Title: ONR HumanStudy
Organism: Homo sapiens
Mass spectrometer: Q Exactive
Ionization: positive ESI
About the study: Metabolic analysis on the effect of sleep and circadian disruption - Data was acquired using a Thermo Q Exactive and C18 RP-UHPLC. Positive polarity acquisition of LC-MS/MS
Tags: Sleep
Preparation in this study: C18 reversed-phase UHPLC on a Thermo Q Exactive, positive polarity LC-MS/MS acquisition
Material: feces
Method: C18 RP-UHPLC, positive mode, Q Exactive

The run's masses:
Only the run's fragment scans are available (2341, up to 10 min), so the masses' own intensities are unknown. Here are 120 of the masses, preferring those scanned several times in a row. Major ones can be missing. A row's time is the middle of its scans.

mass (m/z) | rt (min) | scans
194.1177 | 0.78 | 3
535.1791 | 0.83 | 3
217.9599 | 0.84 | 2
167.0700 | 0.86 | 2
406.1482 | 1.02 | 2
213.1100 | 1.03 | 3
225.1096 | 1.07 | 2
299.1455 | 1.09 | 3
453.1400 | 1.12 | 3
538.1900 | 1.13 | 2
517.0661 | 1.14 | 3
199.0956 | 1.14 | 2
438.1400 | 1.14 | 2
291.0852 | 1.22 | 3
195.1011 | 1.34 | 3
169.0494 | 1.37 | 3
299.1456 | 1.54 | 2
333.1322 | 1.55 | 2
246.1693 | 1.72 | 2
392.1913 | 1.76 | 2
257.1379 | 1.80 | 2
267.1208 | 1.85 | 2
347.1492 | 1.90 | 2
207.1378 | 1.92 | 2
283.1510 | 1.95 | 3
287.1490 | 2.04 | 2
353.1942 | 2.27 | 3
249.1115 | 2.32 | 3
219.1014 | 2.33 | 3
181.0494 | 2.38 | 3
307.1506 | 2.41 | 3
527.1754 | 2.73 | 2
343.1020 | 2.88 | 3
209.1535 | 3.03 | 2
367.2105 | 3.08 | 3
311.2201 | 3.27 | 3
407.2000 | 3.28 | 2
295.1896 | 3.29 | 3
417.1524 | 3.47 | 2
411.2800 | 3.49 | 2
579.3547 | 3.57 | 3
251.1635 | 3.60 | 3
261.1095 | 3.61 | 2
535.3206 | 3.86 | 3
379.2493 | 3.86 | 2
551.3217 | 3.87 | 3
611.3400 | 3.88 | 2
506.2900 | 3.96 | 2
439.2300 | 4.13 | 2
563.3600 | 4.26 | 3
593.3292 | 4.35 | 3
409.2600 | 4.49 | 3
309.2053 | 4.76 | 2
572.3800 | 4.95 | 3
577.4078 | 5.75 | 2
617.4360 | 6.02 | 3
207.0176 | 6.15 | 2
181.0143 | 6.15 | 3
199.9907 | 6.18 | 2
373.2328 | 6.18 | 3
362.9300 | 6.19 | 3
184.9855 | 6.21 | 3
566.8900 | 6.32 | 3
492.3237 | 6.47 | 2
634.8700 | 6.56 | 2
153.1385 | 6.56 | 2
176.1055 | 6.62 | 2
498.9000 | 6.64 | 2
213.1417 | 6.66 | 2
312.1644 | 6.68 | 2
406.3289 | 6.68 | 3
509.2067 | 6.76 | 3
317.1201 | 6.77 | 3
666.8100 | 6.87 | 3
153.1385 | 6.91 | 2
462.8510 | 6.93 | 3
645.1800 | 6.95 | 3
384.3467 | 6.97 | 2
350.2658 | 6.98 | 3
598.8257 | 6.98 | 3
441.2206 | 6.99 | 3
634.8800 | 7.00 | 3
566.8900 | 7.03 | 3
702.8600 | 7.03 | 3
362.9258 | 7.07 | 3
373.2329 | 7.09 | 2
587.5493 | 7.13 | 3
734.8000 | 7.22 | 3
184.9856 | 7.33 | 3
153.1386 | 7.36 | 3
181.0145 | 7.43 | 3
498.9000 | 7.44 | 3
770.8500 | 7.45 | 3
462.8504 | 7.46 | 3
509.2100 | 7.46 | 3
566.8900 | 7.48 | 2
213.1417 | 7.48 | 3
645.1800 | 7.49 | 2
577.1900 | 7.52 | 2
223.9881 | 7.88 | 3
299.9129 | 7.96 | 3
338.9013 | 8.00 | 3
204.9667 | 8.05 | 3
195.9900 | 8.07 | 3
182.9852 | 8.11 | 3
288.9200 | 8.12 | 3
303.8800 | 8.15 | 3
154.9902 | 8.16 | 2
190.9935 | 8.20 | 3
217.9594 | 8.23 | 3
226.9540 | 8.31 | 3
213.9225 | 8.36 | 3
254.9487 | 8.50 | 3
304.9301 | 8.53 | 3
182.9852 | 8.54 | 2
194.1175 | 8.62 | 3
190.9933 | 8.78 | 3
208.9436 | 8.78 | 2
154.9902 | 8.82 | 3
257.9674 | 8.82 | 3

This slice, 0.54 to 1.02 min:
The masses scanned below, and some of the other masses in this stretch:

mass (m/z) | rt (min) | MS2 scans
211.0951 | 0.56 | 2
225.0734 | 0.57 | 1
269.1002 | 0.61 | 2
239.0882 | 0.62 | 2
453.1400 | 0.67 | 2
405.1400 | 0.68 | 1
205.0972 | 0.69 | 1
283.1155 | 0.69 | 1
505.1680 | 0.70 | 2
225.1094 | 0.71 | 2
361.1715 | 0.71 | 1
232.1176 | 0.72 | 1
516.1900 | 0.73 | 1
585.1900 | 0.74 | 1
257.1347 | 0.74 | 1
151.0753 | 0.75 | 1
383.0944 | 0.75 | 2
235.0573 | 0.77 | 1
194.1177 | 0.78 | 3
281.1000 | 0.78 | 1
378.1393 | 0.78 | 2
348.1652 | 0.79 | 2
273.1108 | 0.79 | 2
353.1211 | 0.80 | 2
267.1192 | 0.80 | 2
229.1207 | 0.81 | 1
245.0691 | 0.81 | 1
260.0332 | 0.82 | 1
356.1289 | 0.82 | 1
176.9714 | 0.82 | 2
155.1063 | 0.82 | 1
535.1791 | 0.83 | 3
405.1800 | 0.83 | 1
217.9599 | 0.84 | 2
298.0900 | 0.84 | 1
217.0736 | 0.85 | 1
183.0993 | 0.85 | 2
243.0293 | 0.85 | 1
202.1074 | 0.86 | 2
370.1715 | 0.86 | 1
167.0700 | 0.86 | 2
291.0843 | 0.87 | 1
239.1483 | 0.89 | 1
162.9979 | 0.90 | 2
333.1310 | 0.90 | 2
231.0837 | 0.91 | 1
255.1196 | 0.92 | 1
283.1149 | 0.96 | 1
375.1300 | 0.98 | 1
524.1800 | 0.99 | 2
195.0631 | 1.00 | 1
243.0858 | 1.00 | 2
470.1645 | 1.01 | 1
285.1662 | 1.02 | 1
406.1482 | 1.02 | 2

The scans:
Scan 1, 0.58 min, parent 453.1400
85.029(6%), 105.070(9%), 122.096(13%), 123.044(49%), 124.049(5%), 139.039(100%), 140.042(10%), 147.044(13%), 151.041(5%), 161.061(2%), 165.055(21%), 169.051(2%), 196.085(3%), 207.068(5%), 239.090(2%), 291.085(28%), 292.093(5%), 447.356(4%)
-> Likely formula C21H24O11 ([M+H]+, ion C21H25O11+). Confidence 0.98. Likely class: Flavonoids.
Ranked candidates for C21H24O11 [M+H]+: Catechin 7-O-glucopyranoside, OCC1OC(Oc2cc(O)c3c(c2)OC(c2ccc(O)c(O)c2)C(O)C3)C(O)C(O)C1O, p=0.50 | Catechin-5-O-glucoside, OCC1OC(Oc2cc(O)cc3c2CC(O)C(c2ccc(O)c(O)c2)O3)C(O)C(O)C1O, p=0.17 | Catechin 4'-O-glucopyranoside, OCC1OC(Oc2ccc(C3Oc4cc(O)cc(O)c4CC3O)cc2O)C(O)C(O)C1O, p=0.07 | Catechin 3'-glucoside, OCC1OC(Oc2cc(C3Oc4cc(O)cc(O)c4CC3O)ccc2O)C(O)C(O)C1O, p=0.05 | something else, p=0.21
Annotated peaks: 85.029 = C4H5O2+ | 105.070 = C8H9+ | 123.044 = C7H7O2+ | 139.039 = C7H7O3+ | 147.044 = C9H7O2+ | 165.055 = C9H9O3+ | 291.085 = C15H15O6+ loss of C6H10O5

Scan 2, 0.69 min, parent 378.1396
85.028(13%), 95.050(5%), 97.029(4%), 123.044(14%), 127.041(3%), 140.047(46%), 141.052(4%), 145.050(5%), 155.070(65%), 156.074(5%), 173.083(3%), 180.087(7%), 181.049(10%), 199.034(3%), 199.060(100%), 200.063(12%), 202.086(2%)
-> [M+NH4]+ of C15H20O10: Glucosyringic acid, COc1cc(C(=O)O)cc(OC)c1OC1OC(CO)C(O)C(O)C1O, or an isomer much like it. Confidence 0.94. Likely class: Tannins.
Ranked candidates for C15H20O10 [M+NH4]+: Glucosyringic acid, COc1cc(C(=O)O)cc(OC)c1OC1OC(CO)C(O)C(O)C1O, p=0.40 | Benzoic acid + 1O, 2MeO, O-Hex, COc1cc(C(=O)OC2OC(CO)C(O)C(O)C2O)cc(OC)c1O, p=0.12 | something else, p=0.48
Annotated peaks: 85.028 = C4H5O2+ | 95.050 = C6H7O+ | 123.044 = C7H7O2+ | 145.050 = C6H9O4+ | 155.070 = C8H11O3+ | 180.087 = C6H14NO5+ loss of C9H10O5 | 181.049 = C9H9O4+ loss of C6H15NO6 | 199.060 = C9H11O5+ loss of C6H13NO5

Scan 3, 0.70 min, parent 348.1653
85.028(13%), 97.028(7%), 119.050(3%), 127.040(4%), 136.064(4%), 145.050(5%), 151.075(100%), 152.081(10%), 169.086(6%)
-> [M+NH4]+ of C15H22O8; probably COc1cc(CCO)ccc1OC1OC(CO)C(O)C(O)C1O or a near isomer. Confidence 0.80. Likely class: Organooxygen compounds.
Ranked candidates for C15H22O8 [M+NH4]+: COc1cc(CCO)ccc1OC1OC(CO)C(O)C(O)C1O, p=0.12 | COc1cc(CCOC2OC(CO)C(O)C(O)C2O)ccc1O, p=0.08 | COc1ccc(CCO)cc1OC1OC(CO)C(O)C(O)C1O (in silico), p=0.03 | something else, p=0.77
Annotated peaks: 85.028 = C4H5O2+ | 97.028 = C5H5O2+ | 127.040 = C6H7O3+ | 145.050 = C6H9O4+ | 151.075 = C9H11O2+ loss of C6H15NO6 | 169.086 = C9H13O3+ loss of C6H13NO5

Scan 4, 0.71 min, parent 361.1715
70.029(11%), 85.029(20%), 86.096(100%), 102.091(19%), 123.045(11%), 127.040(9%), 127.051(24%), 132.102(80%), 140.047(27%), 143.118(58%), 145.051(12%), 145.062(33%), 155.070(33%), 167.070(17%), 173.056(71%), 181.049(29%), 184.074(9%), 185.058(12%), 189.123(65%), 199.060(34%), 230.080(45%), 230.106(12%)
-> Likely formula C14H24N4O7 ([M+H]+, ion C14H25N4O7+). Confidence 0.95. Likely class: Polypeptides.
Annotated peaks: 70.029 = C3H4NO+ | 85.029 = C4H5O2+ | 86.096 = C5H12N+ | 102.091 = C5H12NO+ | 123.045 = C7H7O2+ | 127.051 = C5H7N2O2+ | 132.102 = C6H14NO2+ | 143.118 = C7H15N2O+ | 155.070 = C8H11O3+ | 167.070 = C9H11O3+ loss of C5H14N4O4 | 173.056 = C6H9N2O4+ loss of C8H16N2O3 | 189.123 = C8H17N2O3+ loss of C6H8N2O4 | 199.060 = C9H11O5+ loss of C5H14N4O2 | 230.080 = C13H12NO3+

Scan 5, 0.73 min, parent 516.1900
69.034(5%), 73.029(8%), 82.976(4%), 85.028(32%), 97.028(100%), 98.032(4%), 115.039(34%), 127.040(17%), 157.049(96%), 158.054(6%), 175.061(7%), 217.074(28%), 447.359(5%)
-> The ion is C19H34NO15+. Confidence 0.99.
Annotated peaks: 69.034 = C4H5O+ | 73.029 = C3H5O2+ | 85.028 = C4H5O2+ | 97.028 = C5H5O2+ | 115.039 = C5H7O3+ | 127.040 = C6H7O3+ | 157.049 = C7H9O4+ | 175.061 = C7H11O5+

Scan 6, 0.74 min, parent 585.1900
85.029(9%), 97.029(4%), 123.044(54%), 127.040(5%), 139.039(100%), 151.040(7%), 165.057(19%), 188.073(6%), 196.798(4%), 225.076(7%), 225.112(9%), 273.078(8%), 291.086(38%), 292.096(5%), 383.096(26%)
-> [2M+H]+ of C10H16N2O8; best candidate, uncertain: EDTA, O=C(O)CN(CCN(CC(=O)O)CC(=O)O)CC(=O)O. Another ion of the same compound would help confirm this. Confidence 0.63.
Annotated peaks: 85.029 = C4H5O2+ | 97.029 = C5H5O2+ | 123.044 = C7H7O2+ | 127.040 = C6H7O3+ | 139.039 = C7H7O3+

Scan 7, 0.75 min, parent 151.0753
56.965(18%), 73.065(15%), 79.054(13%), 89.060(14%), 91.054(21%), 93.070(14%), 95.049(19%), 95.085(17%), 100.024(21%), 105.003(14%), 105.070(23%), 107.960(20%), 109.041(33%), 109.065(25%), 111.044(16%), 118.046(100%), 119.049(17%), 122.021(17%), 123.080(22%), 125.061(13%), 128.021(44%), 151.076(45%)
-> The ion is C9H11O2+. Much of the strong signal is not assigned to this ion.

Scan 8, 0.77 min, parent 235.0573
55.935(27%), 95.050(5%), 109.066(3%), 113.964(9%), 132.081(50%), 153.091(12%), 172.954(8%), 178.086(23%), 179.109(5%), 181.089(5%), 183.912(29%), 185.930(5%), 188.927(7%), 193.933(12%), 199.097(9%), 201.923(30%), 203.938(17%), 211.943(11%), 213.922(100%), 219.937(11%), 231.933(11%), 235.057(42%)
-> Reads as inorganic or metal-containing ion. This scan alone may not settle the call. Confidence 0.78.

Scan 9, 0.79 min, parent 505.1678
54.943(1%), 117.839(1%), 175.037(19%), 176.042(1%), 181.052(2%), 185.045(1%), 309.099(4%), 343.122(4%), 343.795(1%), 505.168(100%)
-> Likely formula C23H30O11 ([M+Na]+, ion C23H30NaO11+). Confidence 0.96.
Annotated peaks: 175.037 = C8H8NaO3+ | 185.045 = C8H9O5+ | 309.099 = C15H17O7+ loss of C8H13NaO4 | 343.122 = C12H23O11+ loss of C11H7Na | 505.168 = precursor

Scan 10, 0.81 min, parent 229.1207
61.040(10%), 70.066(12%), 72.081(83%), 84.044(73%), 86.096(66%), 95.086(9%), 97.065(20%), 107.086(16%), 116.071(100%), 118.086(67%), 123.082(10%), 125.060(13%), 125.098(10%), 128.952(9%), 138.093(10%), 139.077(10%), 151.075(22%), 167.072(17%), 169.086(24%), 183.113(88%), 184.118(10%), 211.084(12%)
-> Likely formula C10H16N2O4 ([M+H]+, ion C10H17N2O4+). Confidence 0.93. Likely class: Carboxylic acids and derivatives.
Ranked candidates for C10H16N2O4 [M+H]+: Pyroglutamylvaline, CC(C)C(NC(=O)C1CCC(=O)N1)C(=O)O, p=0.14 | something else, p=0.86
Annotated peaks: 70.066 = C4H8N+ loss of C6H9NO4 | 72.081 = C4H10N+ loss of C6H7NO4 | 84.044 = C4H6NO+ loss of C6H11NO3 | 86.096 = C5H12N+ loss of C5H5NO4 | 95.086 = C7H11+ loss of C3H6N2O4 | 97.065 = C6H9O+ loss of C4H8N2O3 | 107.086 = C8H11+ loss of C2H6N2O4 | 116.071 = C5H10NO2+ loss of C5H7NO2 | 118.086 = C5H12NO2+ loss of C5H5NO2 | 125.060 = C7H9O2+ loss of C3H8N2O2 | 151.075 = C9H11O2+ loss of CH6N2O2 | 169.086 = C9H13O3+ loss of CH4N2O | 183.113 = C9H15N2O2+ loss of CH2O2

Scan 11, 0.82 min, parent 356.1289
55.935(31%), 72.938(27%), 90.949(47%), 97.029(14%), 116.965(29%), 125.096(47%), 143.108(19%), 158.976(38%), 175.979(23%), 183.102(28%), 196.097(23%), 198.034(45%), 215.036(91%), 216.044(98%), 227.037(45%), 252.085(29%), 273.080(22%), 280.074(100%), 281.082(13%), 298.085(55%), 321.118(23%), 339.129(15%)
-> Reads as iron adduct ion (FeC16H28O5+). Confidence 0.83.

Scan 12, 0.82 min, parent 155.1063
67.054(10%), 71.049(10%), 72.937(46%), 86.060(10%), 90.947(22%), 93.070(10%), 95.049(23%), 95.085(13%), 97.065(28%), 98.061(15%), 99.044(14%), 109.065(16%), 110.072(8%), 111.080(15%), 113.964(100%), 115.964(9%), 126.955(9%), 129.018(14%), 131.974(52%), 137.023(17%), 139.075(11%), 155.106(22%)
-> Likely formula C9H14O2 ([M+H]+, ion C9H15O2+). Much of the strong signal is not assigned to this ion.

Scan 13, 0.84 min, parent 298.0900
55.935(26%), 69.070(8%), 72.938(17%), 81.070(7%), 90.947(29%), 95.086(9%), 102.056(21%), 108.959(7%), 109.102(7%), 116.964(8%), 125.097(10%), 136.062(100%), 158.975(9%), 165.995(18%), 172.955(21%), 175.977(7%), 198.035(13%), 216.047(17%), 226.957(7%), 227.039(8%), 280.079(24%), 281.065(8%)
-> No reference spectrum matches. Ranked ion formulas (unconfirmed): C11H17NNaO7+, score 0.61. Top candidate: [M+Na]+ of C11H17NO7. If C11H17NNaO7+: fragment formulas: 281.065 C11H14NaO7+, 280.079 C11H15NNaO6+, 216.047 C6H11NNaO6+, 136.062 C4H10NO4+, 109.102 C8H13+, 102.056 C4H8NO2+, 95.086 C7H11+, 81.070 C6H9+, 69.070 C5H9+. Losses from the precursor: H2O to 280.079.

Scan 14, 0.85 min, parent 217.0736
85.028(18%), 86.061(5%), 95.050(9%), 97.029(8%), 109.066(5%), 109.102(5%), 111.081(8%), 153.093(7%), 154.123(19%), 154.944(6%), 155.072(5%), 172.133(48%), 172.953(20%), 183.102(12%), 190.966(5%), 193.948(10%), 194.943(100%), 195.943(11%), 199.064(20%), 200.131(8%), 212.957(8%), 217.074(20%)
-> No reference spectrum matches. No confident formula. Losses from the precursor: H2O to 199.064. By mass alone: 111.081 C7H11O+, 109.102 C8H13+, 86.061 C4H8NO+, 85.028 C4H5O2+.

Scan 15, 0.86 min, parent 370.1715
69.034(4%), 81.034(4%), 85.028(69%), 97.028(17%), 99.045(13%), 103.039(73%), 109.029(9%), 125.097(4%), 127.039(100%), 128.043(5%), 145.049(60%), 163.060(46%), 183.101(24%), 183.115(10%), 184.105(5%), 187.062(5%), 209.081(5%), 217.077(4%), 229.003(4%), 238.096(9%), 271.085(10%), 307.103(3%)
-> Likely formula C14H24O10 ([M+NH4]+, ion C14H28NO10+). Confidence 0.98. Likely class: Saccharolipids.
Ranked candidates for C14H24O10 [M+NH4]+: CCOC1OC(COC(=O)CC(C)(O)CC(=O)O)C(O)C(O)C1O, p=0.23 | CCOC1OC(CO)C(OC(=O)CC(C)(O)CC(=O)O)C(O)C1O, p=0.07 | something else, p=0.70
Annotated peaks: 81.034 = C5H5O+ | 85.028 = C4H5O2+ | 97.028 = C5H5O2+ | 99.045 = C5H7O2+ | 103.039 = C4H7O3+ | 109.029 = C6H5O2+ | 127.039 = C6H7O3+ | 145.049 = C6H9O4+ | 163.060 = C6H11O5+ | 183.101 = C10H15O3+ | 209.081 = C11H13O4+

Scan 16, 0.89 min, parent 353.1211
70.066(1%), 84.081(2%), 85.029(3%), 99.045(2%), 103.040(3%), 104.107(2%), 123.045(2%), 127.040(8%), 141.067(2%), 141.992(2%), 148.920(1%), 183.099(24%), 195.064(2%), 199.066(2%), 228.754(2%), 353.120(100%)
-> Elutes with scan 3, and the two masses fit one molecule, C15H22O8, as [M+NH4]+ there and [M+Na]+ here. [M+Na]+ of C15H22O8; probably COc1cc(CCO)ccc1OC1OC(CO)C(O)C(O)C1O or a near isomer. Confidence 0.75. Likely class: Organooxygen compounds. Another ion of the same compound would help confirm this.
Annotated peaks: 85.029 = C4H5O2+ | 99.045 = C5H7O2+ | 103.040 = C4H7O3+ | 123.045 = C7H7O2+ | 127.040 = C6H7O3+ | 183.099 = C8H16NaO3+ loss of C7H6O5 | 353.120 = precursor

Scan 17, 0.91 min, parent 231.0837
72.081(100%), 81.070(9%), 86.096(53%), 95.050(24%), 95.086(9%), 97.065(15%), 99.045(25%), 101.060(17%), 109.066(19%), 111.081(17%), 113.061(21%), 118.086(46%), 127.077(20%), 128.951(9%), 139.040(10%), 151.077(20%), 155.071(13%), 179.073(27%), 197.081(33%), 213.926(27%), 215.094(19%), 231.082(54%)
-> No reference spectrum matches. No confident formula. By mass alone: 95.050 C6H7O+, 81.070 C6H9+, 72.081 C4H10N+.

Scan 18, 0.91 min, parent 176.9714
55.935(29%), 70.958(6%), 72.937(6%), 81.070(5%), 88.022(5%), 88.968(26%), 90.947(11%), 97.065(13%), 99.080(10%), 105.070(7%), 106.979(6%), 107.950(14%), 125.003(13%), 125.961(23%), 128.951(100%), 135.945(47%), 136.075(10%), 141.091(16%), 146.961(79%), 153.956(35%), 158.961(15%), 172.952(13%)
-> Reads as inorganic or metal-containing ion. Confidence 0.80.

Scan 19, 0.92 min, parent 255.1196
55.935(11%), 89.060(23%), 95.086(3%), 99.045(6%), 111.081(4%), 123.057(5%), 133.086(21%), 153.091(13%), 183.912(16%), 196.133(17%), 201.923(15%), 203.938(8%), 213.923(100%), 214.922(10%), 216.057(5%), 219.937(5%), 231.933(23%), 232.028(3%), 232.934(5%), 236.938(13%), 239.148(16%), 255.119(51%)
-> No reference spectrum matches. No confident formula. By mass alone: 99.045 C5H7O2+, 89.060 C4H9O2+.

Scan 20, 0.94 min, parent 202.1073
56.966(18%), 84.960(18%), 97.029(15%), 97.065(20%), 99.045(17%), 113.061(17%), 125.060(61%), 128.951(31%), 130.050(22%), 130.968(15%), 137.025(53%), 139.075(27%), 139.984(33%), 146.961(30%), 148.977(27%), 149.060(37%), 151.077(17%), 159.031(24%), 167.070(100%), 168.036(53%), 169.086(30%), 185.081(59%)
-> The ion is C9H16NO4+. Confidence 0.99.
Annotated peaks: 97.029 = C5H5O2+ loss of C4H11NO2 | 97.065 = C6H9O+ loss of C3H7NO3 | 99.045 = C5H7O2+ loss of C4H9NO2 | 113.061 = C6H9O2+ loss of C3H7NO2 | 125.060 = C7H9O2+ loss of C2H7NO2 | 139.075 = C8H11O2+ loss of CH5NO2 | 149.060 = C9H9O2+ loss of 2 H2O + NH3 | 167.070 = C9H11O3+ loss of H2O + NH3 | 185.081 = C9H13O4+ loss of NH3

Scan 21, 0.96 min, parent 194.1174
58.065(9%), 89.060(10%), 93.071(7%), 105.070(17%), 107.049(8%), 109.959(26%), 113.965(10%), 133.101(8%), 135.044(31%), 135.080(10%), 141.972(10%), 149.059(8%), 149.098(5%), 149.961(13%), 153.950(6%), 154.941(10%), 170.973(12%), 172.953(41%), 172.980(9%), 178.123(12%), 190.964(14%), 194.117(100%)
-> Likely formula C11H15NO2 ([M+H]+, ion C11H16NO2+).

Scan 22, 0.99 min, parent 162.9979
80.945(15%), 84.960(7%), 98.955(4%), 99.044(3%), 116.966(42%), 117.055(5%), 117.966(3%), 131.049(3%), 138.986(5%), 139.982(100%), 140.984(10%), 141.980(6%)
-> Reads as inorganic or metal-containing ion. Confidence 0.80.

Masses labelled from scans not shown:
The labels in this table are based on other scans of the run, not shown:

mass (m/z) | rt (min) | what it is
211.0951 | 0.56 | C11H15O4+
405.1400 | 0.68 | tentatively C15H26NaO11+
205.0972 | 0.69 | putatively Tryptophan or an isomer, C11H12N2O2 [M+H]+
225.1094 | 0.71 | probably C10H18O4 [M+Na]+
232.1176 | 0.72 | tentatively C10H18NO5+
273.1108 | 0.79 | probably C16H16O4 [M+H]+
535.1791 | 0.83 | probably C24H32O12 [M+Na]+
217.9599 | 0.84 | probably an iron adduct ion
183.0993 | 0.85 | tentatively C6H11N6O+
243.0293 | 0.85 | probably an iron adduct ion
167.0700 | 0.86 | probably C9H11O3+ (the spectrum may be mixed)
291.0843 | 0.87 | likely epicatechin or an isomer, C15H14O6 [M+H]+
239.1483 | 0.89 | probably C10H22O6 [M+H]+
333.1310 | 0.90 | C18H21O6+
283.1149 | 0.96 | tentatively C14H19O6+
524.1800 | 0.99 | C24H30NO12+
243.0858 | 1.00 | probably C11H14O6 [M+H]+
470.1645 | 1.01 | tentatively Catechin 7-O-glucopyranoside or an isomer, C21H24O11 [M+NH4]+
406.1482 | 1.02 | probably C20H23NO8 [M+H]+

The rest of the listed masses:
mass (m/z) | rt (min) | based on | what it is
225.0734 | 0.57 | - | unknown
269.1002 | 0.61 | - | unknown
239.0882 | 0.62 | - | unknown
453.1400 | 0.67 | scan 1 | probably C21H24O11 [M+H]+
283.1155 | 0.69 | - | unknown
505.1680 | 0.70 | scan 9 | probably C23H30O11 [M+Na]+
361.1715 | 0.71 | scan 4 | probably C14H24N4O7 [M+H]+
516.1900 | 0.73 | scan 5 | C19H34NO15+
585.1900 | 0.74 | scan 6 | tentatively EDTA, C10H16N2O8 [2M+H]+, usually a lab contaminant
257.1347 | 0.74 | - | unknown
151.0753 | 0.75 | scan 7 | probably C9H11O2+ (the spectrum may be mixed)
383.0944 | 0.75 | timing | probably [M+Na]+ of the molecule that gives 378.1393 (Glucosyringic acid or an isomer)
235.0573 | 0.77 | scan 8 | probably an inorganic or metal-containing ion
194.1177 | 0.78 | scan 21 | probably C11H15NO2 [M+H]+
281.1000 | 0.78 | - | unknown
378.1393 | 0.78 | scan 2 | Glucosyringic acid or an isomer, C15H20O10 [M+NH4]+
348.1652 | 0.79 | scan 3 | likely COc1cc(CCO)ccc1OC1OC(CO)C(O)C(O)C1O or an isomer, C15H22O8 [M+NH4]+
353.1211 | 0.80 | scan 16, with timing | probably [M+Na]+ of the molecule that gives 348.1652 (likely COc1cc(CCO)ccc1OC1OC(CO)C(O)C(O)C1O or an isomer)
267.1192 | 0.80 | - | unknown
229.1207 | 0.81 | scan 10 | probably C10H16N2O4 [M+H]+
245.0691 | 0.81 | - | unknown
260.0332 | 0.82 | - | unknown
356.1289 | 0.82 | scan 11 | probably an iron adduct ion
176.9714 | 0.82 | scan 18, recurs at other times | probably an inorganic or metal-containing ion (perhaps background, or a peak's tail)
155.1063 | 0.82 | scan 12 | probably C9H14O2 [M+H]+ (the spectrum may be mixed)
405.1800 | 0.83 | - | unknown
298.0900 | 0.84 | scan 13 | unknown
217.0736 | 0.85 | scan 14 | unknown
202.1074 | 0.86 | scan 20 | C9H16NO4+
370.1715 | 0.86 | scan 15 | probably C14H24O10 [M+NH4]+
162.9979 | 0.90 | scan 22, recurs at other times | probably an inorganic or metal-containing ion (perhaps background, or a peak's tail)
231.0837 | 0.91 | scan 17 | unknown
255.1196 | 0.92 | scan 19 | unknown
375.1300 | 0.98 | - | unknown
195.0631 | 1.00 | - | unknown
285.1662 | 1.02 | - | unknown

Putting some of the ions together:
- At 0.78 min, 2 masses probably come from one molecule, Glucosyringic acid or an isomer (C15H20O10): 378.1393 [M+NH4]+ and 383.0944 [M+Na]+.
- At 0.79 min, 2 masses probably come from one molecule, likely COc1cc(CCO)ccc1OC1OC(CO)C(O)C(O)C1O or an isomer (C15H22O8): 348.1652 [M+NH4]+ and 353.1211 [M+Na]+.